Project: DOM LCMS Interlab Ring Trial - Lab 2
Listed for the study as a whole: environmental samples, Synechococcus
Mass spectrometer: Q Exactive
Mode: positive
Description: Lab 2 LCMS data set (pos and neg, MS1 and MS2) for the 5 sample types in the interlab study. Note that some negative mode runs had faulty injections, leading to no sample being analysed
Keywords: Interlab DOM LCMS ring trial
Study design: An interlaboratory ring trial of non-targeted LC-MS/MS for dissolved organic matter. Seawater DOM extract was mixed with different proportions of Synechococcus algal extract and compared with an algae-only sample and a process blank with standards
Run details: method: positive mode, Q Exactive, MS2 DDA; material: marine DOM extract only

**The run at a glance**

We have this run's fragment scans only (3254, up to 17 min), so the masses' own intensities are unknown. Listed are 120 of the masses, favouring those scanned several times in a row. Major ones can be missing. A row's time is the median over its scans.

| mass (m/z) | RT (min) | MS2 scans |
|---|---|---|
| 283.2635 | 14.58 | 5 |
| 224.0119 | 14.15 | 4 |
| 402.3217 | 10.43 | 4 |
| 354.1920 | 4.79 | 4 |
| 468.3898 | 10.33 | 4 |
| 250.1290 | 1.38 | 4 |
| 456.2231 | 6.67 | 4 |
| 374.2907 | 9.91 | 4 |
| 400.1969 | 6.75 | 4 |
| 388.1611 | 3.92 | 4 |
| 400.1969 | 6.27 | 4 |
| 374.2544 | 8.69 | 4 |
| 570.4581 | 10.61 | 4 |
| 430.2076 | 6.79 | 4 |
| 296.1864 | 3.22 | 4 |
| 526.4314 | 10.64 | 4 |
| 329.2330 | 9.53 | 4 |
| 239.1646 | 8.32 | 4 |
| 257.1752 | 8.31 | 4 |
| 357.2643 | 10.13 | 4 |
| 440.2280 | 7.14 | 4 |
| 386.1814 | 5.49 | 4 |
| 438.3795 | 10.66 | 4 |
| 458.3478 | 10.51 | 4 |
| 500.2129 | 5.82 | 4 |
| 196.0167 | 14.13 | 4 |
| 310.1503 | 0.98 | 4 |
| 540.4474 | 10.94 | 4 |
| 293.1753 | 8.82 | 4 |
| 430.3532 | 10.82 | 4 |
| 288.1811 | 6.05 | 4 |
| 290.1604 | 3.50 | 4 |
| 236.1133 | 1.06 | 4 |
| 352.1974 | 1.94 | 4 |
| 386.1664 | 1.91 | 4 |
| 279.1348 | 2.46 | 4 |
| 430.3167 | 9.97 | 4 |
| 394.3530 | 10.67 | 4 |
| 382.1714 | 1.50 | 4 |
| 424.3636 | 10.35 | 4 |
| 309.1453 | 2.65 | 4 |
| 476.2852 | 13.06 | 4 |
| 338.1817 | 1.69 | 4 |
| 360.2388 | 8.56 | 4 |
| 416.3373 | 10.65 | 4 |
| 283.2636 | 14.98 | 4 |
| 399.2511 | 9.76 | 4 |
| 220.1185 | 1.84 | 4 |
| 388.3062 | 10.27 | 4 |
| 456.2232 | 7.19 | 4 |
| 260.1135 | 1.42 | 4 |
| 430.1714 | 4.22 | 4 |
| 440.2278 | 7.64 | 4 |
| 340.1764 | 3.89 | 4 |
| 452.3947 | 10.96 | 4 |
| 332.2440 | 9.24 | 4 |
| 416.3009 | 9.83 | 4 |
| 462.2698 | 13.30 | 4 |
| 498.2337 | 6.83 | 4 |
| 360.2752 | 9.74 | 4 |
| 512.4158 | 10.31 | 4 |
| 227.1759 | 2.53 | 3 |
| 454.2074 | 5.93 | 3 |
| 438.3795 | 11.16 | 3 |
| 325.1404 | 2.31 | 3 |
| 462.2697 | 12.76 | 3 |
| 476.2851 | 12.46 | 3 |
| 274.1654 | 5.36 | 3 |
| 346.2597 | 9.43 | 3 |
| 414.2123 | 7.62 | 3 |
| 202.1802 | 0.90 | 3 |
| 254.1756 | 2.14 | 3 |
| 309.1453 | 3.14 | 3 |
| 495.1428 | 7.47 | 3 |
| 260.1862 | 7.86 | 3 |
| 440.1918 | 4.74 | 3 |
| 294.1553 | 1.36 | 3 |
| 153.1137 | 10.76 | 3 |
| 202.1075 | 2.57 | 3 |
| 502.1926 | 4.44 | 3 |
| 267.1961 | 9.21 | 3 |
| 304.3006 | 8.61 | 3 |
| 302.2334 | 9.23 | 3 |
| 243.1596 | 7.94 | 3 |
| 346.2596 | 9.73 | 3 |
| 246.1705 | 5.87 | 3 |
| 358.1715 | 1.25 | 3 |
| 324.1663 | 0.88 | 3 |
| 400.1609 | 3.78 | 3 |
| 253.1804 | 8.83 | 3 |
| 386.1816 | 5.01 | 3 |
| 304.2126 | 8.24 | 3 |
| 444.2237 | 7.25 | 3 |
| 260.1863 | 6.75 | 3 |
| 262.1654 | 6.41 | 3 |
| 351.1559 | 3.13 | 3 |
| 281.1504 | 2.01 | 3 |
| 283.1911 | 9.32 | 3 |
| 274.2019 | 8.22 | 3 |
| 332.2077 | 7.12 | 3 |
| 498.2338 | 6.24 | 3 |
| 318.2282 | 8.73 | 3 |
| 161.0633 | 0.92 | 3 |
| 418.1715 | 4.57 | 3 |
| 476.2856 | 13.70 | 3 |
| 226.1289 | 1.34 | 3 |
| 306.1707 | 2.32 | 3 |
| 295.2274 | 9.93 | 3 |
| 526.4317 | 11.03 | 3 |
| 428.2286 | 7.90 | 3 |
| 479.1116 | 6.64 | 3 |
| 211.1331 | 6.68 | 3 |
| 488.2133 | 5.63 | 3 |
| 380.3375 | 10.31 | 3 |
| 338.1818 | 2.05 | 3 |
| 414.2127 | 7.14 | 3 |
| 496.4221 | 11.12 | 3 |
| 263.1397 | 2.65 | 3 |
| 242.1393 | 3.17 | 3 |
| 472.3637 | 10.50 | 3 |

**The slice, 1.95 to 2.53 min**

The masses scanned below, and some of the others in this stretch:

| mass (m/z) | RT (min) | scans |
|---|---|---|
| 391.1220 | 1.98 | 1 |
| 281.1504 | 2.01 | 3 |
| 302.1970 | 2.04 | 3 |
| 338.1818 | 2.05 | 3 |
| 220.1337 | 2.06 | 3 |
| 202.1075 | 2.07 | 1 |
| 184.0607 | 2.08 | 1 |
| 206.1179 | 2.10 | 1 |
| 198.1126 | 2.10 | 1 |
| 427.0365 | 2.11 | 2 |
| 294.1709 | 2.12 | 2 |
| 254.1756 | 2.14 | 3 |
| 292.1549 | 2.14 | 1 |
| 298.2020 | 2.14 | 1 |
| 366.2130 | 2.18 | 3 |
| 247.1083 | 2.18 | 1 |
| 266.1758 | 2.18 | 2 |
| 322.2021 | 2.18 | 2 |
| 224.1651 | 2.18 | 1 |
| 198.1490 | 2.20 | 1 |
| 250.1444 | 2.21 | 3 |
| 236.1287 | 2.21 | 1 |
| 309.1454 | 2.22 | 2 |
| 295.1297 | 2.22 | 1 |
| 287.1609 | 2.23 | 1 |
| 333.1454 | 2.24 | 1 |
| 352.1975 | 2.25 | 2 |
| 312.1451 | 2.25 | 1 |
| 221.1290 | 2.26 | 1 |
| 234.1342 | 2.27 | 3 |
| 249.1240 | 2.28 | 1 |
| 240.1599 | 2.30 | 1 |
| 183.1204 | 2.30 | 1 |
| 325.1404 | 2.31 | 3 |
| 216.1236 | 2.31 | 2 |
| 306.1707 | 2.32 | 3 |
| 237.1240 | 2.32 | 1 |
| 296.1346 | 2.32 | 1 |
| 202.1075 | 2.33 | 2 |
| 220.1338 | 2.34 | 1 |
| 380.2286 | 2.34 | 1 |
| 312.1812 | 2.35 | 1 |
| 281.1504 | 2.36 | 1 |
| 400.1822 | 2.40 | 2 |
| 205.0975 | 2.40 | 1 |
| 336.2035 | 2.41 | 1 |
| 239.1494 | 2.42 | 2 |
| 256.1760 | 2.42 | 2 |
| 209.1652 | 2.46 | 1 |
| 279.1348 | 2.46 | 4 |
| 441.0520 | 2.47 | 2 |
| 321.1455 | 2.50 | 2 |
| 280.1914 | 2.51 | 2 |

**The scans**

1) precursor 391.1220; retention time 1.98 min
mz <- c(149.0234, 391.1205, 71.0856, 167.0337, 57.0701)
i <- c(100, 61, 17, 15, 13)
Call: Likely formula C14H24O11 ([M+Na]+, ion C14H24NaO11+). Another ion of the same compound would help confirm this. Confidence 0.92.
Peak formulas, by exact mass: 391.1205 C14H24NaO11+ (precursor); 167.0337 C8H7O4+; 149.0234 C8H5O3+; 71.0856 C5H11+; 57.0701 C4H9+

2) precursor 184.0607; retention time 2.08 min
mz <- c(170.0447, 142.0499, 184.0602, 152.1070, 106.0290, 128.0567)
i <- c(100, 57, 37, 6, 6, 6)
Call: Likely formula C8H9NO4 ([M+H]+, ion C8H10NO4+). Confidence 0.99.
Peak formulas, by exact mass: 184.0602 C8H10NO4+ (precursor); 170.0447 C7H8NO4+ loss of CH2; 142.0499 C6H8NO3+ loss of C2H2O; 106.0290 C6H4NO+ loss of C2H6O3
Possible structures for C8H9NO4 [M+H]+ (probability): methyl 5-(dihydroxymethyl)pyridine-2-carboxylate, COC(=O)c1ccc(C(O)O)cn1, p=16%; other, p=84%

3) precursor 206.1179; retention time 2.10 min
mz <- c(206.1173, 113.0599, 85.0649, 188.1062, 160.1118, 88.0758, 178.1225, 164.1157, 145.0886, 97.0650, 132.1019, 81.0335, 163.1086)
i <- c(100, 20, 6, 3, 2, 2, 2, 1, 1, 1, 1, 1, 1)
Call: Composition C12H16NO2+; not identified further. Confidence 0.99.
Peak formulas, by exact mass: 206.1173 C12H16NO2+ (precursor); 188.1062 C12H14NO+ loss of H2O; 178.1225 C11H16NO+ loss of CO; 160.1118 C11H14N+ loss of CH2O2; 113.0599 C6H9O2+ loss of C6H7N; 97.0650 C6H9O+ loss of C6H7NO; 88.0758 C4H10NO+ loss of C8H6O; 85.0649 C5H9O+ loss of C7H7NO; 81.0335 C5H5O+ loss of C7H11NO

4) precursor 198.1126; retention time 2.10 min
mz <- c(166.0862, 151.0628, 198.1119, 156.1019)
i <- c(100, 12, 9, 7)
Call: Likely formula C10H15NO3 ([M+H]+, ion C10H16NO3+). Confidence 0.98.
Peak formulas, by exact mass: 198.1119 C10H16NO3+ (precursor); 166.0862 C9H12NO2+ loss of CH4O; 156.1019 C8H14NO2+ loss of C2H2O; 151.0628 C8H9NO2+•

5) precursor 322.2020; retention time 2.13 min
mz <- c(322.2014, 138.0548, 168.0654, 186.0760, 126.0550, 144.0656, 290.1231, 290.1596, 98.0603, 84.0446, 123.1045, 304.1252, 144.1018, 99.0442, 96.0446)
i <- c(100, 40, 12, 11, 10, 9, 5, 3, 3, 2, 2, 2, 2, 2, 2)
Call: Composition C18H28NO4+; not identified further. Confidence 0.99.
Peak formulas, by exact mass: 322.2014 C18H28NO4+ (precursor); 186.0760 C8H12NO4+ loss of C10H16; 168.0654 C8H10NO3+ loss of C10H18O; 144.1018 C7H14NO2+ loss of C11H14O2; 144.0656 C6H10NO3+ loss of C12H18O; 138.0548 C7H8NO2+ loss of C11H20O2; 126.0550 C6H8NO2+ loss of C12H20O2; 99.0442 C5H7O2+; 98.0603 C5H8NO+; 96.0446 C5H6NO+; 84.0446 C4H6NO+

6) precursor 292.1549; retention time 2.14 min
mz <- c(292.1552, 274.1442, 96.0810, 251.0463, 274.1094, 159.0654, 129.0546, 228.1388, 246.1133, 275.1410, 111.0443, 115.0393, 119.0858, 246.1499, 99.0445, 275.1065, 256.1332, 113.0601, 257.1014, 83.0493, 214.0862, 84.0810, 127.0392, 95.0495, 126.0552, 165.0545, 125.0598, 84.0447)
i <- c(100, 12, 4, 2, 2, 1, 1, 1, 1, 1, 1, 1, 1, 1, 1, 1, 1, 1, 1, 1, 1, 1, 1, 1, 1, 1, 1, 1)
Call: Likely formula C16H21NO4 ([M+H]+, ion C16H22NO4+). Confidence 0.71.
Peak formulas, by exact mass: 292.1552 C16H22NO4+ (precursor); 274.1442 C16H20NO3+ loss of H2O; 256.1332 C16H18NO2+ loss of 2 H2O; 246.1499 C15H20NO2+ loss of CH2O2; 246.1133 C14H16NO3+ loss of C2H6O; 228.1388 C15H18NO+ loss of CH2O2 + H2O; 214.0862 C13H12NO2+; 165.0545 C9H9O3+ loss of C7H13NO; 159.0654 C7H11O4+ loss of C9H11N; 129.0546 C6H9O3+ loss of C10H13NO; 127.0392 C6H7O3+ loss of C10H15NO; 126.0552 C6H8NO2+ loss of C10H14O2; 125.0598 C7H9O2+ loss of C9H13NO2; 119.0858 C9H11+ loss of C7H11NO4; 115.0393 C5H7O3+ loss of C11H15NO; 113.0601 C6H9O2+ loss of C10H13NO2; 111.0443 C6H7O2+ loss of C10H15NO2; 99.0445 C5H7O2+ loss of C11H15NO2; 96.0810 C6H10N+ loss of C10H12O4; 95.0495 C6H7O+ loss of C10H15NO3; 84.0810 C5H10N+; 84.0447 C4H6NO+; 83.0493 C5H7O+

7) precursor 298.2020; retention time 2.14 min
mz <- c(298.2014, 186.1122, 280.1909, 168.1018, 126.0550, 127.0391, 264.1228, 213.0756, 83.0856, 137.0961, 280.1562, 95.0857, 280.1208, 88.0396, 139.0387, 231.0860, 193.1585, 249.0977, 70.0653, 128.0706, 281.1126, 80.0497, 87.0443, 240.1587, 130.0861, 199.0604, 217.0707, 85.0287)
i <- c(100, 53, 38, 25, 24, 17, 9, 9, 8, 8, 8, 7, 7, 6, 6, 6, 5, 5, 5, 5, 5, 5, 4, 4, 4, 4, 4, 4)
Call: Composition C16H28NO4+; not identified further. Confidence 0.99.
Peak formulas, by exact mass: 298.2014 C16H28NO4+ (precursor); 280.1909 C16H26NO3+ loss of H2O; 240.1587 C13H22NO3+ loss of C3H6O; 193.1585 C13H21O+ loss of C3H7NO3; 186.1122 C9H16NO3+ loss of C7H12O; 168.1018 C9H14NO2+ loss of C7H14O2; 139.0387 C7H7O3+ loss of C9H21NO; 137.0961 C9H13O+ loss of C7H15NO3; 130.0861 C6H12NO2+ loss of C10H16O2; 128.0706 C6H10NO2+ loss of C10H18O2; 127.0391 C6H7O3+ loss of C10H21NO; 126.0550 C6H8NO2+ loss of C10H20O2; 95.0857 C7H11+; 88.0396 C3H6NO2+; 87.0443 C4H7O2+; 85.0287 C4H5O2+; 83.0856 C6H11+; 80.0497 C5H6N+; 70.0653 C4H8N+

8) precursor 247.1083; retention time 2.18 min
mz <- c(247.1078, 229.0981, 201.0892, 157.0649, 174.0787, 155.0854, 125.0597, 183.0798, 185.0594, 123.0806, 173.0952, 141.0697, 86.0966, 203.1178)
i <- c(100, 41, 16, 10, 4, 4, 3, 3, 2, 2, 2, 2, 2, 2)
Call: Likely formula C13H14N2O3 ([M+H]+, ion C13H15N2O3+). Confidence 0.94.
Peak formulas, by exact mass: 247.1078 C13H15N2O3+ (precursor); 229.0981 C13H13N2O2+ loss of H2O; 203.1178 C12H15N2O+ loss of CO2; 185.0594 C12H9O2+ loss of CH6N2O; 174.0787 C10H10N2O+•; 157.0649 C11H9O+ loss of C2H6N2O2; 155.0854 C12H11+ loss of CH4N2O3; 141.0697 C11H9+ loss of C2H6N2O3; 125.0597 C7H9O2+ loss of C6H6N2O

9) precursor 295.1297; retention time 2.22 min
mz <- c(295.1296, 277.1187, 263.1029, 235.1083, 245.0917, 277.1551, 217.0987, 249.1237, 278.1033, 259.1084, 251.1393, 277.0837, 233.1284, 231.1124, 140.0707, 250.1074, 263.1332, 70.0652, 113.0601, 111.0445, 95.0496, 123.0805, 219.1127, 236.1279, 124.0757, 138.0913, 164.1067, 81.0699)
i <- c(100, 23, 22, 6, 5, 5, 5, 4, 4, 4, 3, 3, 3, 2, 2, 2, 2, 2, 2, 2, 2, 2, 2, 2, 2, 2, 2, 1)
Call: Composition C14H19N2O5+; not identified further. Confidence 1.00.
Peak formulas, by exact mass: 295.1296 C14H19N2O5+ (precursor); 278.1033 C14H16NO5+ loss of NH3; 277.1187 C14H17N2O4+ loss of H2O; 263.1029 C13H15N2O4+ loss of CH4O; 259.1084 C14H15N2O3+ loss of 2 H2O; 251.1393 C13H19N2O3+ loss of CO2; 250.1074 C13H16NO4+ loss of CH3NO; 249.1237 C13H17N2O3+ loss of CH2O2; 245.0917 C13H13N2O3+; 236.1279 C13H18NO3+ loss of CHNO2; 235.1083 C12H15N2O3+ loss of C2H4O2; 233.1284 C13H17N2O2+ loss of CH2O3; 231.1124 C13H15N2O2+ loss of CH2O2 + H2O; 219.1127 C12H15N2O2+ loss of C2H4O3; 164.1067 C10H14NO+ loss of C4H5NO4; 140.0707 C7H10NO2+ loss of C7H9NO3; 138.0913 C8H12NO+ loss of C6H7NO4; 124.0757 C7H10NO+ loss of C7H9NO4; 113.0601 C6H9O2+ loss of C8H10N2O3; 111.0445 C6H7O2+ loss of C8H12N2O3; 95.0496 C6H7O+; 81.0699 C6H9+; 70.0652 C4H8N+

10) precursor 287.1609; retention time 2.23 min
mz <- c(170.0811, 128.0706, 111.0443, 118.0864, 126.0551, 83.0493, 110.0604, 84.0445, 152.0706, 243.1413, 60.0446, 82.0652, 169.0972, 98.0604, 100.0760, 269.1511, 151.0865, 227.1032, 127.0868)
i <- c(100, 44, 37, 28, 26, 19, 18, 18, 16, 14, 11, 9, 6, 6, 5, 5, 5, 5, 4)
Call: Composition C13H23N2O5+; not identified further. Confidence 0.98.
Peak formulas, by exact mass: 269.1511 C13H21N2O4+ loss of H2O; 227.1032 C10H15N2O4+ loss of C3H8O; 170.0811 C8H12NO3+ loss of C5H11NO2; 169.0972 C8H13N2O2+ loss of C5H10O3; 152.0706 C8H10NO2+ loss of C5H13NO3; 151.0865 C8H11N2O+ loss of C5H12O4; 128.0706 C6H10NO2+ loss of C7H13NO3; 127.0868 C6H11N2O+ loss of C7H12O4; 126.0551 C6H8NO2+ loss of C7H15NO3; 118.0864 C5H12NO2+ loss of C8H11NO3; 111.0443 C6H7O2+ loss of C7H16N2O3; 110.0604 C6H8NO+ loss of C7H15NO4; 100.0760 C5H10NO+ loss of C8H13NO4; 98.0604 C5H8NO+ loss of C8H15NO4; 84.0445 C4H6NO+; 83.0493 C5H7O+; 82.0652 C5H8N+; 60.0446 C2H6NO+

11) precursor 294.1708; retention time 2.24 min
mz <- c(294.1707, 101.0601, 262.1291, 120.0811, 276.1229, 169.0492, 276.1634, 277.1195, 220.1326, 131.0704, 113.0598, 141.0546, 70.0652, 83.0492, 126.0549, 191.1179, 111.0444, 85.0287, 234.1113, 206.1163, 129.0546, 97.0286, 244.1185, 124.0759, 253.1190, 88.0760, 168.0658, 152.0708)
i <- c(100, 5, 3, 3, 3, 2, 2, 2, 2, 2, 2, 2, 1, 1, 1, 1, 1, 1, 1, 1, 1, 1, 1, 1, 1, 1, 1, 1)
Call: Composition C16H24NO4+; not identified further. Confidence 0.99.
Peak formulas, by exact mass: 294.1707 C16H24NO4+ (precursor); 220.1326 C13H18NO2+ loss of C3H6O2; 169.0492 C8H9O4+ loss of C8H15N; 168.0658 C8H10NO3+ loss of C8H14O; 152.0708 C8H10NO2+ loss of C8H14O2; 141.0546 C7H9O3+ loss of C9H15NO; 131.0704 C6H11O3+ loss of C10H13NO; 129.0546 C6H9O3+ loss of C10H15NO; 126.0549 C6H8NO2+ loss of C10H16O2; 124.0759 C7H10NO+ loss of C9H14O3; 120.0811 C8H10N+ loss of C8H14O4; 113.0598 C6H9O2+ loss of C10H15NO2; 111.0444 C6H7O2+ loss of C10H17NO2; 101.0601 C5H9O2+ loss of C11H15NO2; 97.0286 C5H5O2+ loss of C11H19NO2; 88.0760 C4H10NO+; 85.0287 C4H5O2+; 83.0492 C5H7O+; 70.0652 C4H8N+

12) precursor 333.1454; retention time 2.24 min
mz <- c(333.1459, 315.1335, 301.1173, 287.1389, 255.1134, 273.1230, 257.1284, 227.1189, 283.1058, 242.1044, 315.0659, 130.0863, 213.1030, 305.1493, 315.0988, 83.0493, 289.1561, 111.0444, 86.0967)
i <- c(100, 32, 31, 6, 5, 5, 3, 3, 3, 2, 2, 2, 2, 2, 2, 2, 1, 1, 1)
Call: Likely formula C17H20N2O5 ([M+H]+, ion C17H21N2O5+). Confidence 0.88.
Peak formulas, by exact mass: 333.1459 C17H21N2O5+ (precursor); 315.1335 C17H19N2O4+ loss of H2O; 305.1493 C16H21N2O4+ loss of CO; 301.1173 C16H17N2O4+ loss of CH4O; 289.1561 C16H21N2O3+ loss of CO2; 287.1389 C16H19N2O3+ loss of CH2O2; 273.1230 C15H17N2O3+ loss of C2H4O2; 257.1284 C15H17N2O2+ loss of C2H4O3; 255.1134 C15H15N2O2+ loss of C2H6O3; 227.1189 C14H15N2O+ loss of C3H6O4; 213.1030 C13H13N2O+ loss of C4H8O4; 130.0863 C6H12NO2+; 111.0444 C6H7O2+; 86.0967 C5H12N+; 83.0493 C5H7O+

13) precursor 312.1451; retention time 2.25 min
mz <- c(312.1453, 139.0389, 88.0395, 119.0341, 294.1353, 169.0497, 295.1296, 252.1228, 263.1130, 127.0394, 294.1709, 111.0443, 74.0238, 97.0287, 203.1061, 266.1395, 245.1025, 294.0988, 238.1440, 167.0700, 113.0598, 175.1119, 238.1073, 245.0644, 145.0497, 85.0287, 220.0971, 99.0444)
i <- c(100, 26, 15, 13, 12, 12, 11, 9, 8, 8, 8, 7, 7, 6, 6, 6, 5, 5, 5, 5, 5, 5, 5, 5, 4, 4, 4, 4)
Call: Likely formula C15H21NO6 ([M+H]+, ion C15H22NO6+). Confidence 0.77.
Peak formulas, by exact mass: 312.1453 C15H22NO6+ (precursor); 294.1353 C15H20NO5+ loss of H2O; 266.1395 C14H20NO4+ loss of CH2O2; 252.1228 C13H18NO4+ loss of C2H4O2; 245.1025 C11H17O6+ loss of C4H5N; 238.1440 C13H20NO3+ loss of C2H2O3; 238.1073 C12H16NO4+ loss of C3H6O2; 220.0971 C12H14NO3+ loss of C3H8O3; 203.1061 C13H15O2+ loss of C2H7NO4; 175.1119 C12H15O+ loss of C3H7NO5; 169.0497 C8H9O4+ loss of C7H13NO2; 167.0700 C9H11O3+ loss of C6H11NO3; 145.0497 C6H9O4+ loss of C9H13NO2; 139.0389 C7H7O3+ loss of C8H15NO3; 127.0394 C6H7O3+ loss of C9H15NO3; 119.0341 C4H7O4+ loss of C11H15NO2; 113.0598 C6H9O2+ loss of C9H13NO4; 111.0443 C6H7O2+; 99.0444 C5H7O2+; 97.0287 C5H5O2+; 88.0395 C3H6NO2+; 85.0287 C4H5O2+; 74.0238 C2H4NO2+

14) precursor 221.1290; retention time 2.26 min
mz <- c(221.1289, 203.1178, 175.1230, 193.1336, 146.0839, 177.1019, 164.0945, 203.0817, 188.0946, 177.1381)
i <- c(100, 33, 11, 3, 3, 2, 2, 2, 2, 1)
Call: Likely formula C12H16N2O2 ([M+H]+, ion C12H17N2O2+). Confidence 0.75.
Peak formulas, by exact mass: 221.1289 C12H17N2O2+ (precursor); 203.1178 C12H15N2O+ loss of H2O; 193.1336 C11H17N2O+ loss of CO; 177.1381 C11H17N2+ loss of CO2; 177.1019 C10H13N2O+ loss of C2H4O; 175.1230 C11H15N2+ loss of CH2O2

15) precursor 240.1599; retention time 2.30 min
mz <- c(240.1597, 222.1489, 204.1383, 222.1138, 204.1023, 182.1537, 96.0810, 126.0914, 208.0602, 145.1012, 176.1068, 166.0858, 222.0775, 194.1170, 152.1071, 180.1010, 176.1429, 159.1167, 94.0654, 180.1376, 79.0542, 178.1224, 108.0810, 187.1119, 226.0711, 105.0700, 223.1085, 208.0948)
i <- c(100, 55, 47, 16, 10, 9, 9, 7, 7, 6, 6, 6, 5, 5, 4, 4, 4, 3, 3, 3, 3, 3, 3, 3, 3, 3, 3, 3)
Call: Likely formula C13H21NO3 ([M+H]+, ion C13H22NO3+). Confidence 0.82.
Peak formulas, by exact mass: 240.1597 C13H22NO3+ (precursor); 222.1489 C13H20NO2+ loss of H2O; 204.1383 C13H18NO+ loss of 2 H2O; 194.1170 C11H16NO2+ loss of C2H6O; 187.1119 C13H15O+ loss of 2 H2O + NH3; 182.1537 C11H20NO+ loss of C2H2O2; 180.1376 C11H18NO+ loss of C2H4O2; 178.1224 C11H16NO+ loss of C2H6O2; 176.1429 C12H18N+ loss of CH2O2 + H2O; 176.1068 C11H14NO+; 166.0858 C9H12NO2+ loss of C4H10O; 159.1167 C12H15+; 152.1071 C9H14NO+ loss of C4H8O2; 145.1012 C11H13+; 126.0914 C7H12NO+ loss of C6H10O2; 108.0810 C7H10N+ loss of C6H12O3; 105.0700 C8H9+ loss of C5H13NO3; 96.0810 C6H10N+ loss of C7H12O3; 94.0654 C6H8N+ loss of C7H14O3; 79.0542 C6H7+ loss of C7H15NO3

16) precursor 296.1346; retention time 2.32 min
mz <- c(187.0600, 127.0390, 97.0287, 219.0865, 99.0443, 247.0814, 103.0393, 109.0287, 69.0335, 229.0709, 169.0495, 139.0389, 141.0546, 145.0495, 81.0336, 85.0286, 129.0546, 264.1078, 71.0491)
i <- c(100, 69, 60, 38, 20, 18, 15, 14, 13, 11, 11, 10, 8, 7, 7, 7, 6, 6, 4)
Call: Likely formula C11H18O8 ([M+NH4]+, ion C11H22NO8+). Confidence 0.98.
Peak formulas, by exact mass: 264.1078 C10H18NO7+ loss of CH4O; 247.0814 C10H15O7+; 229.0709 C10H13O6+; 219.0865 C9H15O6+ loss of C2H7NO2; 187.0600 C8H11O5+; 169.0495 C8H9O4+; 145.0495 C6H9O4+ loss of C5H13NO4; 141.0546 C7H9O3+; 139.0389 C7H7O3+; 129.0546 C6H9O3+ loss of C5H13NO5; 127.0390 C6H7O3+; 109.0287 C6H5O2+; 103.0393 C4H7O3+ loss of C7H15NO5; 99.0443 C5H7O2+ loss of C6H15NO6; 97.0287 C5H5O2+; 85.0286 C4H5O2+; 81.0336 C5H5O+; 71.0491 C4H7O+; 69.0335 C4H5O+

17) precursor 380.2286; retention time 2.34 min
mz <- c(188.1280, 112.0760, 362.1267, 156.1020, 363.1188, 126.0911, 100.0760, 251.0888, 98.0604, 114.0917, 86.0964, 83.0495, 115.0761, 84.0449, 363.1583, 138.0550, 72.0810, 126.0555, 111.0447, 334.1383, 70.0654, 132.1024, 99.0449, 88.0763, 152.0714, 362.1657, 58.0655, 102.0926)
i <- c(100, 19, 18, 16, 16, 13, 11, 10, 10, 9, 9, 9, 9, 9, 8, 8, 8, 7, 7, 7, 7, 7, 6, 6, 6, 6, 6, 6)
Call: Composition C17H34NO8+; not identified further. This scan alone may not settle the call. Confidence 0.91.
Peak formulas, by exact mass: 188.1280 C9H18NO3+ loss of C8H16O5; 156.1020 C8H14NO2+; 152.0714 C8H10NO2+; 138.0550 C7H8NO2+; 132.1024 C6H14NO2+; 126.0911 C7H12NO+; 126.0555 C6H8NO2+; 115.0761 C6H11O2+; 114.0917 C6H12NO+; 112.0760 C6H10NO+; 111.0447 C6H7O2+; 100.0760 C5H10NO+; 99.0449 C5H7O2+; 98.0604 C5H8NO+; 88.0763 C4H10NO+; 86.0964 C5H12N+; 84.0449 C4H6NO+; 83.0495 C5H7O+; 72.0810 C4H10N+; 70.0654 C4H8N+; 58.0655 C3H8N+

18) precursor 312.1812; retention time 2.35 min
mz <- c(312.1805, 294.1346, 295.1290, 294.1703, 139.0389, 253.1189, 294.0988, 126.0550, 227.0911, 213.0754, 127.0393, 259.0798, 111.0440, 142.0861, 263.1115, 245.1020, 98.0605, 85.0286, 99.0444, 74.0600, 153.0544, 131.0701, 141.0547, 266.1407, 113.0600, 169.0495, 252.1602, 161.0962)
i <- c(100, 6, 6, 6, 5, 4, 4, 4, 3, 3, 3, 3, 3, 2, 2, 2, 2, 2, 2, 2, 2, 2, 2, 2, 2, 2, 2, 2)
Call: Tentative composition C16H26NO5+. Confidence 0.57.
Peak formulas, by exact mass: 312.1805 C16H26NO5+ (precursor); 294.1703 C16H24NO4+ loss of H2O; 252.1602 C14H22NO3+ loss of C2H4O2; 227.0911 C11H15O5+ loss of C5H11N; 213.0754 C10H13O5+ loss of C6H13N; 169.0495 C8H9O4+ loss of C8H17NO; 161.0962 C11H13O+ loss of C5H13NO4; 153.0544 C8H9O3+ loss of C8H17NO2; 142.0861 C7H12NO2+ loss of C9H14O3; 141.0547 C7H9O3+ loss of C9H17NO2; 139.0389 C7H7O3+ loss of C9H19NO2; 131.0701 C6H11O3+ loss of C10H15NO2; 127.0393 C6H7O3+ loss of C10H19NO2; 126.0550 C6H8NO2+ loss of C10H18O3; 113.0600 C6H9O2+ loss of C10H17NO3; 111.0440 C6H7O2+; 99.0444 C5H7O2+; 98.0605 C5H8NO+; 85.0286 C4H5O2+; 74.0600 C3H8NO+

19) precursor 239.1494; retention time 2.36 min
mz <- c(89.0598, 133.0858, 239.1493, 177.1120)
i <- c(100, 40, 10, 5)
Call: Composition C10H23O6+; not identified further. Confidence 1.00.
Peak formulas, by exact mass: 239.1493 C10H23O6+ (precursor); 177.1120 C8H17O4+ loss of C2H6O2; 133.0858 C6H13O3+ loss of C4H10O3; 89.0598 C4H9O2+ loss of C6H14O4

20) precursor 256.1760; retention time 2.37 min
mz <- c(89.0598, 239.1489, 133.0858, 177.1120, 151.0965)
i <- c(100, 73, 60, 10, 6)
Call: [M+NH4]+ of C10H22O6: pentaethylene glycol, OCCOCCOCCOCCOCCO. Confidence 0.91. Class: Organooxygen compounds.
Peak formulas, by exact mass: 239.1489 C10H23O6+ loss of NH3; 177.1120 C8H17O4+ (*CCOCCOCCOCCO); 151.0965 C6H15O4+ (*OCCOCCOCCO); 133.0858 C6H13O3+ (*CCOCCOCCO); 89.0598 C4H9O2+ (*CCOCCO)
Possible structures for C10H22O6 [M+NH4]+ (probability): pentaethylene glycol, OCCOCCOCCOCCOCCO, p=91%; other, p=9%

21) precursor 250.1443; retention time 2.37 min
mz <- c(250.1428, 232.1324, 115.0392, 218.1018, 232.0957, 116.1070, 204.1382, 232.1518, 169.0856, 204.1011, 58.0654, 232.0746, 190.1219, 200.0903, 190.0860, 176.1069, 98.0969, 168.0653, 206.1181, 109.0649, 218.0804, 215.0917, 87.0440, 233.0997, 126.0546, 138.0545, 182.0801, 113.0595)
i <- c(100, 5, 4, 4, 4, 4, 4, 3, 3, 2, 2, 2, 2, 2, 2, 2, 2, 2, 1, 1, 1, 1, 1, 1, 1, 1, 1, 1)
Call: Composition C14H20NO3+; not identified further. Confidence 0.97.
Peak formulas, by exact mass: 250.1428 C14H20NO3+ (precursor); 232.1324 C14H18NO2+ loss of H2O; 206.1181 C12H16NO2+ loss of C2H4O; 204.1382 C13H18NO+ loss of CH2O2; 190.1219 C12H16NO+ loss of C2H4O2; 190.0860 C11H12NO2+ loss of C3H8O; 176.1069 C11H14NO+ loss of C3H6O2; 169.0856 C9H13O3+ loss of C5H7N; 168.0653 C8H10NO3+ loss of C6H10; 138.0545 C7H8NO2+ loss of C7H12O; 126.0546 C6H8NO2+ loss of C8H12O; 116.1070 C6H14NO+ loss of C8H6O2; 115.0392 C5H7O3+ loss of C9H13N; 113.0595 C6H9O2+ loss of C8H11NO; 109.0649 C7H9O+ loss of C7H11NO2; 98.0969 C6H12N+ loss of C8H8O3; 87.0440 C4H7O2+ loss of C10H13NO; 58.0654 C3H8N+ loss of C11H12O3

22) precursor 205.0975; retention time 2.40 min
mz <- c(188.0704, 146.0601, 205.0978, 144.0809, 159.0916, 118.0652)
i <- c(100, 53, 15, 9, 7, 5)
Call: Level 2: Tryptophan | C11H12N2O2 | [M+H]+ | O=C(O)C(N)Cc1c[nH]c2ccccc12 Ambiguous: O=C(O)CNCc1c[nH]c2ccccc12 fits too.
Peak formulas, by exact mass: 205.0978 C11H13N2O2+ (precursor); 188.0704 C11H10NO2+ loss of NH3; 159.0916 C10H11N2+ loss of CH2O2; 146.0601 C9H8NO+ loss of C2H5NO; 144.0809 C10H10N+ loss of CH3NO2; 118.0652 C8H8N+ loss of C3H5NO2

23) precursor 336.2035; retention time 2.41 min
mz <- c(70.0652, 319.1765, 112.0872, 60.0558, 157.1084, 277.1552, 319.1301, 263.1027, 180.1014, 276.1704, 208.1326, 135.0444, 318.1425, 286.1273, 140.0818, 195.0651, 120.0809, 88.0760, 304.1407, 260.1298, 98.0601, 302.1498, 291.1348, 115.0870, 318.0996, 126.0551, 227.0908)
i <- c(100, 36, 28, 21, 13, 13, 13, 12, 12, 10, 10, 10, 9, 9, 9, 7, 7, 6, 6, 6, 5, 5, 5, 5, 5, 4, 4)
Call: Likely formula C16H25N5O3 ([M+H]+, ion C16H26N5O3+). Confidence 0.96.
Peak formulas, by exact mass: 319.1765 C16H23N4O3+ loss of NH3; 277.1552 C15H21N2O3+ loss of CH5N3; 276.1704 C15H22N3O2+ loss of CH4N2O; 208.1326 C12H18NO2+ loss of C4H8N4O; 180.1014 C10H14NO2+ loss of C6H12N4O; 157.1084 C6H13N4O+ loss of C10H13NO2; 140.0818 C6H10N3O+ loss of C10H16N2O2; 135.0444 C8H7O2+; 126.0551 C6H8NO2+; 120.0809 C8H10N+; 115.0870 C5H11N2O+; 112.0872 C5H10N3+; 98.0601 C5H8NO+; 88.0760 C4H10NO+; 70.0652 C4H8N+

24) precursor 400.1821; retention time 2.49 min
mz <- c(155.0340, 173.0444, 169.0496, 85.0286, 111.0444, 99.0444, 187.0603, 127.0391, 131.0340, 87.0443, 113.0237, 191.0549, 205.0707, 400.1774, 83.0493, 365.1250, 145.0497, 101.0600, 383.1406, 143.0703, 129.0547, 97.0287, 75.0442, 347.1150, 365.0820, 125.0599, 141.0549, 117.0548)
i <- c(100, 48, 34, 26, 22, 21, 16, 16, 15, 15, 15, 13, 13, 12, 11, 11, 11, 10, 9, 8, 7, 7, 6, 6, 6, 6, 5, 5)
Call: Likely formula C15H26O11 ([M+NH4]+, ion C15H30NO11+). Confidence 0.99. Class: Organooxygen compounds.
Peak formulas, by exact mass: 400.1774 C15H30NO11+ (precursor); 205.0707 C8H13O6+ loss of C7H17NO5; 191.0549 C7H11O6+; 187.0603 C8H11O5+; 173.0444 C7H9O5+; 169.0496 C8H9O4+; 155.0340 C7H7O4+; 145.0497 C6H9O4+; 143.0703 C7H11O3+; 141.0549 C7H9O3+; 131.0340 C5H7O4+; 129.0547 C6H9O3+; 127.0391 C6H7O3+; 125.0599 C7H9O2+; 117.0548 C5H9O3+; 113.0237 C5H5O3+; 111.0444 C6H7O2+; 101.0600 C5H9O2+; 99.0444 C5H7O2+; 97.0287 C5H5O2+; 87.0443 C4H7O2+; 85.0286 C4H5O2+; 83.0493 C5H7O+; 75.0442 C3H7O2+

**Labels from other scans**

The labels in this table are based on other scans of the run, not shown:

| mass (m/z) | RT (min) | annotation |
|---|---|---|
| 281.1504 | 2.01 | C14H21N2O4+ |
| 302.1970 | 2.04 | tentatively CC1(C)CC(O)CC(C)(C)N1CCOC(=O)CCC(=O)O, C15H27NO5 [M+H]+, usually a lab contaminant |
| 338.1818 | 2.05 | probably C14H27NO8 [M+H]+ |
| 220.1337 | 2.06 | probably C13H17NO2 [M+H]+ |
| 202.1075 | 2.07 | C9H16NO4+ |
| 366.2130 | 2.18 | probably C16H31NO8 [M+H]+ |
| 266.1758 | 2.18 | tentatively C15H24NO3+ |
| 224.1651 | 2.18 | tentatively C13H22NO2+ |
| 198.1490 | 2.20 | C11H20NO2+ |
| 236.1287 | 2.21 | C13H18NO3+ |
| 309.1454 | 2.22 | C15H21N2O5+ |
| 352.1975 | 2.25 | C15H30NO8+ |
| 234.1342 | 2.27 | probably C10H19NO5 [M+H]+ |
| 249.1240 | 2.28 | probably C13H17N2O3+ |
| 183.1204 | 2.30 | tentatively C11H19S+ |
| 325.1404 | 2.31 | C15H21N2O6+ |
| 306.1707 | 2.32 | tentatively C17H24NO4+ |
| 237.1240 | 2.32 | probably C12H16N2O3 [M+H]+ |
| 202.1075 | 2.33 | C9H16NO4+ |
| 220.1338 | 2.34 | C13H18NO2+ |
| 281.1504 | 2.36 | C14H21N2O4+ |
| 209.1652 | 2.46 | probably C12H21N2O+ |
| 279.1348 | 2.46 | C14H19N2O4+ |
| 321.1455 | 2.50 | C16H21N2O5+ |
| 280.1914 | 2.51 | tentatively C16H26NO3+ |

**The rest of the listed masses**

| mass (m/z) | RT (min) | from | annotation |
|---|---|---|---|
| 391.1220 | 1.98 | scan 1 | probably C14H24O11 [M+Na]+ |
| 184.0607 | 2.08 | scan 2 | probably C8H9NO4 [M+H]+ |
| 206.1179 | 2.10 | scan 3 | C12H16NO2+ |
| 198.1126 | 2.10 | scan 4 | probably C10H15NO3 [M+H]+ |
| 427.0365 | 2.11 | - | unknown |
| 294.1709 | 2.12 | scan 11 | C16H24NO4+ |
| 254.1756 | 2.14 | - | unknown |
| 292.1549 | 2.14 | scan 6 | probably C16H21NO4 [M+H]+ |
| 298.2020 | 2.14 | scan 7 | C16H28NO4+ |
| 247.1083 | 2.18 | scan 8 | probably C13H14N2O3 [M+H]+ |
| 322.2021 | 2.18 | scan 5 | C18H28NO4+ |
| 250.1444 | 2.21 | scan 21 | C14H20NO3+ |
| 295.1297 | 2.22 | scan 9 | C14H19N2O5+ |
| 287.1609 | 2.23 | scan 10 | C13H23N2O5+ |
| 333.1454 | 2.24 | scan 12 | probably C17H20N2O5 [M+H]+ |
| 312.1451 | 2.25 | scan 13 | probably C15H21NO6 [M+H]+ |
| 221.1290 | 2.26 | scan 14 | probably C12H16N2O2 [M+H]+ |
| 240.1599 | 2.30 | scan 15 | probably C13H21NO3 [M+H]+ |
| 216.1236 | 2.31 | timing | probably [M+H-H2O]+ of the molecule that gives 234.1342 (C10H19NO5) |
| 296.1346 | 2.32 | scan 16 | probably C11H18O8 [M+NH4]+ |
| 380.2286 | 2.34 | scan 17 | probably C17H34NO8+ |
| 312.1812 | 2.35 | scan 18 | tentatively C16H26NO5+ |
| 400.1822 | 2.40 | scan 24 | probably C15H26O11 [M+NH4]+ |
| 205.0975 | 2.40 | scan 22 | putatively Tryptophan or an isomer, C11H12N2O2 [M+H]+ |
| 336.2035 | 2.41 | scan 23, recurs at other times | probably C16H25N5O3 [M+H]+ (perhaps background, or a peak's tail) |
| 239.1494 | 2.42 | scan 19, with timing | probably [M+H]+ of the molecule that gives 256.1760 (pentaethylene glycol), usually a lab contaminant |
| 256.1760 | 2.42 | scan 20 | pentaethylene glycol, C10H22O6 [M+NH4]+, usually a lab contaminant |
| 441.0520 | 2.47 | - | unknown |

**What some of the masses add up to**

- At 2.27 min, 2 masses probably come from one molecule, C10H19NO5: 234.1342 [M+H]+ and 216.1236 [M+H-H2O]+.
- At 2.42 min, 2 masses probably come from one molecule, pentaethylene glycol (C10H22O6), usually a lab contaminant: 256.1760 [M+NH4]+ and 239.1494 [M+H]+.